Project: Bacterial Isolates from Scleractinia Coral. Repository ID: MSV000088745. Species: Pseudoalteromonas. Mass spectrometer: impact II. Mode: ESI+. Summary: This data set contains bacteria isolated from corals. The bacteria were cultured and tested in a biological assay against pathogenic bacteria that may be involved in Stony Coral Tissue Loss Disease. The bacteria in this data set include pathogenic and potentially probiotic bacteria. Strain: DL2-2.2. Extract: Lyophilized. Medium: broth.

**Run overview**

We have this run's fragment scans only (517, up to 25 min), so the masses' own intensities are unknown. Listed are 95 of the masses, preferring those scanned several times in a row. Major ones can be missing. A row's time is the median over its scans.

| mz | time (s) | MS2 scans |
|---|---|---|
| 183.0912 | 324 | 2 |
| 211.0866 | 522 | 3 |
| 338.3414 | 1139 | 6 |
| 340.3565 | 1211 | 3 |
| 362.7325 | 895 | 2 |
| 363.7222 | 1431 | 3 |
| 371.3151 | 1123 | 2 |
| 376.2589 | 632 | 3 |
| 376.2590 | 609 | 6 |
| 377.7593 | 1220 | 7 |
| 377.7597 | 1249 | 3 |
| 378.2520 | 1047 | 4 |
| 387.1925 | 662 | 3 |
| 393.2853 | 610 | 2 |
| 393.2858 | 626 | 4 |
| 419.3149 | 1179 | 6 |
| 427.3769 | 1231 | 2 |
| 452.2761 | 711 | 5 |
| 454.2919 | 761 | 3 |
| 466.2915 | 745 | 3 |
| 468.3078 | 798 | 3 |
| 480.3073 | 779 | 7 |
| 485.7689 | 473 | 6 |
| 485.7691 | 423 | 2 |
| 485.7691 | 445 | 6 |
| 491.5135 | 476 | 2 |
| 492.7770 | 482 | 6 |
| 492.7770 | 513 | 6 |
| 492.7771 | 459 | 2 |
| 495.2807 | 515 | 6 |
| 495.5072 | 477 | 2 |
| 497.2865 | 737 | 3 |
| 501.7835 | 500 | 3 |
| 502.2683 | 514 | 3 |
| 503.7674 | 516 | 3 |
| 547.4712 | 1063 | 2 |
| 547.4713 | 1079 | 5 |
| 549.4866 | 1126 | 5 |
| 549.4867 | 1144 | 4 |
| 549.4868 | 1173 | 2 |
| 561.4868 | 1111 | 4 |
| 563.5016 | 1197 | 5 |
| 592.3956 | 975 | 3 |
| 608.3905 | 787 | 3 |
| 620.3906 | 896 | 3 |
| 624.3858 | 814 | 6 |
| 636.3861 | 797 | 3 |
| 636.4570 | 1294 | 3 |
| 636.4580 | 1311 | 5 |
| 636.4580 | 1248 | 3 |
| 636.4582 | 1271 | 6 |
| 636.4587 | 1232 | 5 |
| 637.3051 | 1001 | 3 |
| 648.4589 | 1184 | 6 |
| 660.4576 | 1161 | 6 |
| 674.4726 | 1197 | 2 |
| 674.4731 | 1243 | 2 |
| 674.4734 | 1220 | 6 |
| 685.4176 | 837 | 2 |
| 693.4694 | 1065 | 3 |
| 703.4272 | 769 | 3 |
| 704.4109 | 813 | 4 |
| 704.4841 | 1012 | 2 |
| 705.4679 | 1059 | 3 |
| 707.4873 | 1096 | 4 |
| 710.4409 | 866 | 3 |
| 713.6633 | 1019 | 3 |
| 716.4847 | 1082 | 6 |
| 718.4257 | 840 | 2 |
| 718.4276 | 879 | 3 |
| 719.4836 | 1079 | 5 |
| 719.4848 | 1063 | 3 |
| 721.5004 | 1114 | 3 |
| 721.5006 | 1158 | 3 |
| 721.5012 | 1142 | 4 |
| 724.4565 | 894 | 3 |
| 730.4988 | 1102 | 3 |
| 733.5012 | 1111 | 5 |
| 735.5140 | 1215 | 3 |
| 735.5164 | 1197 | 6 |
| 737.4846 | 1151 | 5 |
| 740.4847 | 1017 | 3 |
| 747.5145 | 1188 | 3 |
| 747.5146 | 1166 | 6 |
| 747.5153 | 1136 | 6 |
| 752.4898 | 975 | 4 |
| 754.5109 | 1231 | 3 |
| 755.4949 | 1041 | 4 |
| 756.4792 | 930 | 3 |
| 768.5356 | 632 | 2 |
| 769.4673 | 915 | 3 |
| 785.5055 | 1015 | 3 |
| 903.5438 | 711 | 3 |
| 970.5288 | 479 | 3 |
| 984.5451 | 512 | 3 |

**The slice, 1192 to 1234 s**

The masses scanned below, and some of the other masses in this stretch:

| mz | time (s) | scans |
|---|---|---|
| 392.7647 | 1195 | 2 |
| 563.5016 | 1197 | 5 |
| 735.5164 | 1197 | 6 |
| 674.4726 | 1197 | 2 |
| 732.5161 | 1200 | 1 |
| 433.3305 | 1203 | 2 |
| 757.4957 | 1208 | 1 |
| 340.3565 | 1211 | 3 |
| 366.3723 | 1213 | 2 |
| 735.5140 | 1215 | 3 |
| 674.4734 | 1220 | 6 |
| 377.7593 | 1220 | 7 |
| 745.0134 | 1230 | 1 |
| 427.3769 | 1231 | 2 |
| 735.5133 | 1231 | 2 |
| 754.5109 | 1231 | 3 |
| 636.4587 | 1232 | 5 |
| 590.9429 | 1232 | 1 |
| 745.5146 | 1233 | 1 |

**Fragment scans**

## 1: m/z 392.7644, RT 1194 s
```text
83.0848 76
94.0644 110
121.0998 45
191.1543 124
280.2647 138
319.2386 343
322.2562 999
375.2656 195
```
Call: Fragments with one fitting formula: 94.0644 C6H8N+, 83.0848 C6H11+. No formula scored well. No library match.

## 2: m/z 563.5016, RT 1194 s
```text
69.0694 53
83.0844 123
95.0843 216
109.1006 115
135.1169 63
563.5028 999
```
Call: Ion C36H67O4+, likely [M+H-H2O]+ of C36H68O5; structure open. Confidence 0.84.
Annotated peaks: 69.0694: C5H9+; 83.0844: C6H11+; 95.0843: C7H11+; 109.1006: C8H13+; 563.5028: C36H67O4+ precursor

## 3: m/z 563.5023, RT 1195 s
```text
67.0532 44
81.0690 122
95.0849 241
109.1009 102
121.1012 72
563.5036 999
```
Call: Best ion formula, uncertain: C36H67O4+. Confidence 0.63.
Annotated peaks: 67.0532: C5H7+; 81.0690: C6H9+; 95.0849: C7H11+; 109.1009: C8H13+; 121.1012: C9H13+; 563.5036: C36H67O4+ precursor

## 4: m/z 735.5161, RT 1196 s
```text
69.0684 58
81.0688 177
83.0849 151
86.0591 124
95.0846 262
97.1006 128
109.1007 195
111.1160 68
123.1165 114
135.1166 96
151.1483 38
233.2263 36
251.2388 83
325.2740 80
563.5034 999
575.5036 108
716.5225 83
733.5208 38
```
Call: Best ion formula, uncertain: C39H76O10P+. Confidence 0.69. Likely class: Glycerophospholipids.
Annotated peaks: 81.0688: C6H9+; 83.0849: C6H11+; 95.0846: C7H11+; 97.1006: C7H13+; 109.1007: C8H13+; 111.1160: C8H15+; 123.1165: C9H15+; 325.2740: C20H37O3+; 563.5034: C36H67O4+; 575.5036: C37H67O4+

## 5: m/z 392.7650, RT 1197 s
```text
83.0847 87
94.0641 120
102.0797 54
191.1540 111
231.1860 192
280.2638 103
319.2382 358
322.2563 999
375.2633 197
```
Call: Fragments with one fitting formula: 94.0641 C6H8N+, 83.0847 C6H11+. No formula scored well. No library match.

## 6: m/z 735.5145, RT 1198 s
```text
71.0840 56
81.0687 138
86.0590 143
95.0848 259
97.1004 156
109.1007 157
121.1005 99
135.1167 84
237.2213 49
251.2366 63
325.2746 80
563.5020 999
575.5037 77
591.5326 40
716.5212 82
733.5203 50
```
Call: Best ion formula, uncertain: C39H76O10P+. Confidence 0.69. Likely class: Glycerophospholipids.
Annotated peaks: 81.0687: C6H9+; 95.0848: C7H11+; 97.1004: C7H13+; 109.1007: C8H13+; 121.1005: C9H13+; 237.2213: C16H29O+; 251.2366: C17H31O+; 563.5020: C36H67O4+; 575.5037: C37H67O4+

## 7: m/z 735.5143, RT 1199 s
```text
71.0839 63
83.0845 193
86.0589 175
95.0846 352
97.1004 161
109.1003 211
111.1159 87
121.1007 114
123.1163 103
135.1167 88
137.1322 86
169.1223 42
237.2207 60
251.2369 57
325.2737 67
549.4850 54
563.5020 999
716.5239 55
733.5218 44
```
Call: Best ion formula, uncertain: C39H76O10P+. Confidence 0.69. Likely class: Glycerophospholipids.
Annotated peaks: 83.0845: C6H11+; 95.0846: C7H11+; 97.1004: C7H13+; 109.1003: C8H13+; 111.1159: C8H15+; 121.1007: C9H13+; 123.1163: C9H15+; 137.1322: C10H17+; 169.1223: C10H17O2+; 237.2207: C16H29O+; 251.2369: C17H31O+; 325.2737: C20H37O3+; 549.4850: C35H65O4+; 563.5020: C36H67O4+

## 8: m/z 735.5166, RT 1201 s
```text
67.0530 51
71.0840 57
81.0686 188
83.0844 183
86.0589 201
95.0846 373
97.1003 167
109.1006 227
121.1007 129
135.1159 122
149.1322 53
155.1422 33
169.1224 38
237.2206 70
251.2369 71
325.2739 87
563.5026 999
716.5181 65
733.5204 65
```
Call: Best ion formula, uncertain: C39H76O10P+. Confidence 0.69. Likely class: Glycerophospholipids.
Annotated peaks: 67.0530: C5H7+; 81.0686: C6H9+; 83.0844: C6H11+; 95.0846: C7H11+; 97.1003: C7H13+; 109.1006: C8H13+; 121.1007: C9H13+; 149.1322: C11H17+; 237.2206: C16H29O+; 251.2369: C17H31O+; 325.2739: C20H37O3+; 563.5026: C36H67O4+

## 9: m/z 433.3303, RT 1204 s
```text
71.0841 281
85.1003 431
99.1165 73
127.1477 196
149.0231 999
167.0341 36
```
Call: Ion C27H45O4+, likely [M+H]+ of C27H44O4; structure open. Confidence 0.87. Likely class: Benzene and substituted derivatives.
Annotated peaks: 71.0841: C5H11+; 85.1003: C6H13+; 99.1165: C7H15+; 127.1477: C9H19+; 149.0231: C8H5O3+
Chance of each structure for C27H44O4 [M+H]+: 0.14 CC(C)CCCCCCCOC(=O)c1ccccc1C(=O)OCCCCCCC(C)C; 0.09 2-O-decyl 1-O-nonyl benzene-1,2-dicarboxylate, CCCCCCCCCCOC(=O)c1ccccc1C(=O)OCCCCCCCCC; 0.77 something else

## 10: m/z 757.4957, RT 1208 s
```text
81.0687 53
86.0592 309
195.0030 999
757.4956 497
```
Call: Ion C39H75NaO10P+, likely [M+Na]+ of C39H75O10P; structure open. A better scan would help confirm this. Confidence 0.78.
Annotated peaks: 81.0687: C6H9+; 757.4956: C39H75NaO10P+ precursor

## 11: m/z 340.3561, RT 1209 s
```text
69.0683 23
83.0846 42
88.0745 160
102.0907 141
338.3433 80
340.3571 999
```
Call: Ion C22H46NO+, likely [M+H]+ of C22H45NO; structure open. Confidence 0.86.
Annotated peaks: 83.0846: C6H11+; 88.0745: C4H10NO+; 102.0907: C5H12NO+; 340.3571: C22H46NO+ precursor
Chance of each structure for C22H45NO [M+H]+: 0.41 Docosanamide, CCCCCCCCCCCCCCCCCCCCCC(N)=O; 0.05 4-octadecylmorpholine, CCCCCCCCCCCCCCCCCCN1CCOCC1; 0.54 something else

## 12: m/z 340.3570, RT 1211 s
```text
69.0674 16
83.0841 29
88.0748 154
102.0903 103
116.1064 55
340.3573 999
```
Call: Tentatively Docosanamide, CCCCCCCCCCCCCCCCCCCCCC(N)=O or a related isomer (C22H45NO, [M+H]+). Confidence 0.69. Likely class: Fatty Acyls.
Annotated peaks: 83.0841: C6H11+; 88.0748: C4H10NO+; 102.0903: C5H12NO+; 116.1064: C6H14NO+; 340.3573: C22H46NO+ precursor

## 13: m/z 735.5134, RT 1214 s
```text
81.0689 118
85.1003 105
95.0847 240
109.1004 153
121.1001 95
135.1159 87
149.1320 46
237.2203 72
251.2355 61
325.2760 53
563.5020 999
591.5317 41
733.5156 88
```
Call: Best ion formula, uncertain: C39H76O10P+. Confidence 0.69.
Annotated peaks: 81.0689: C6H9+; 85.1003: C6H13+; 95.0847: C7H11+; 109.1004: C8H13+; 121.1001: C9H13+; 149.1320: C11H17+; 237.2203: C16H29O+; 251.2355: C17H31O+; 563.5020: C36H67O4+; 591.5317: C38H71O4+

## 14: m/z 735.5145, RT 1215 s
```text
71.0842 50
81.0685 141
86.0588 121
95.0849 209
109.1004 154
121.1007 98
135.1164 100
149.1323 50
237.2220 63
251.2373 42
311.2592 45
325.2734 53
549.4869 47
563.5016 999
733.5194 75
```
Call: Best ion formula, uncertain: C39H76O10P+. Confidence 0.69.
Annotated peaks: 71.0842: C5H11+; 81.0685: C6H9+; 95.0849: C7H11+; 109.1004: C8H13+; 121.1007: C9H13+; 149.1323: C11H17+; 325.2734: C20H37O3+; 549.4869: C35H65O4+; 563.5016: C36H67O4+

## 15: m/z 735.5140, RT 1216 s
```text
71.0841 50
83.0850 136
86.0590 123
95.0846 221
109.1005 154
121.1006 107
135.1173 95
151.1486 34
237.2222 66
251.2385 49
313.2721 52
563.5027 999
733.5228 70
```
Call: Best ion formula, uncertain: C39H76O10P+. A better scan would help confirm this. Confidence 0.52.
Annotated peaks: 83.0850: C6H11+; 95.0846: C7H11+; 109.1005: C8H13+; 121.1006: C9H13+; 313.2721: C19H37O3+; 563.5027: C36H67O4+

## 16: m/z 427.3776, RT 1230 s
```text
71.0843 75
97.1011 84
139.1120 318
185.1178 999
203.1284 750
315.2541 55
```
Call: Composition C26H51O4+; not identified further. A better scan would help confirm this.

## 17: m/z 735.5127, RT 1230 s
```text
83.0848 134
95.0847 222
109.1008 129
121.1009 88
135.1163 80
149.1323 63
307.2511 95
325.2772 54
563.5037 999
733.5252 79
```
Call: Ion C39H76O10P+, likely [M+H]+ of C39H75O10P; structure open. Confidence 0.88. Likely class: Glycerophospholipids.
Annotated peaks: 83.0848: C6H11+; 95.0847: C7H11+; 109.1008: C8H13+; 121.1009: C9H13+; 149.1323: C11H17+; 563.5037: C36H67O4+

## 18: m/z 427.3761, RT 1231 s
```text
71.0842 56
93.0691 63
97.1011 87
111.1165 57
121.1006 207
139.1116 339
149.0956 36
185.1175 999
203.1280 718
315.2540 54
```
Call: Ion C26H51O4+, likely [M+H]+ of C26H50O4; structure open. Confidence 0.94. Likely class: Fatty Acyls.
Annotated peaks: 71.0842: C5H11+; 93.0691: C7H9+; 97.1011: C7H13+; 111.1165: C8H15+; 121.1006: C9H13+; 139.1116: C9H15O+; 203.1280: C10H19O4+
Chance of each structure for C26H50O4 [M+H]+: 0.11 bis (2ethylhexyl) sebacate, CCCCC(CC)COC(=O)CCCCCCCCC(=O)OCC(CC)CCCC; 0.08 Dioctyl sebacate, CCCCCCCCOC(=O)CCCCCCCCC(=O)OCCCCCCCC; 0.81 something else

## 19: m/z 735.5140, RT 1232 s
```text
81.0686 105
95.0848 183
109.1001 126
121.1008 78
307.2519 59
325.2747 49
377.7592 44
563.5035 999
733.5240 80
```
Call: Best ion formula, uncertain: C39H76O10P+. Confidence 0.69. Likely class: Glycerophospholipids.
Annotated peaks: 81.0686: C6H9+; 95.0848: C7H11+; 109.1001: C8H13+; 121.1008: C9H13+; 563.5035: C36H67O4+

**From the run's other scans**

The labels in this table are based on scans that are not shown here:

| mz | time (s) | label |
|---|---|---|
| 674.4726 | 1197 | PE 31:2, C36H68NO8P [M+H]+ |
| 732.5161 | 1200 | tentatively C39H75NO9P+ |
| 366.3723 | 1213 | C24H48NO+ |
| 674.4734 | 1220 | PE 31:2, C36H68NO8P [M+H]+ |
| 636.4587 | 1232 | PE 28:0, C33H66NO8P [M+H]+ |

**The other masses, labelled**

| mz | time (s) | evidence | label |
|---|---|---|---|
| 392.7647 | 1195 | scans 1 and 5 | not assigned |
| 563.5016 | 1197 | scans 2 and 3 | probably C36H68O5 [M+H-H2O]+ |
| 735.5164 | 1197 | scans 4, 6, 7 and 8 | tentatively C39H76O10P+ |
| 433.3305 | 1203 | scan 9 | probably C27H44O4 [M+H]+ |
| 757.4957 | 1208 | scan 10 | probably C39H75O10P [M+Na]+ |
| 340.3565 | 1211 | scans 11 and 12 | tentatively Docosanamide or an isomer, C22H45NO [M+H]+, usually a lab contaminant |
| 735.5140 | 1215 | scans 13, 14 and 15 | tentatively C39H76O10P+ |
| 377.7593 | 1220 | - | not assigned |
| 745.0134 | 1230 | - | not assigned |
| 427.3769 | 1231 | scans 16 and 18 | probably C26H50O4 [M+H]+ |
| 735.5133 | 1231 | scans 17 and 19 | probably C39H75O10P [M+H]+ |
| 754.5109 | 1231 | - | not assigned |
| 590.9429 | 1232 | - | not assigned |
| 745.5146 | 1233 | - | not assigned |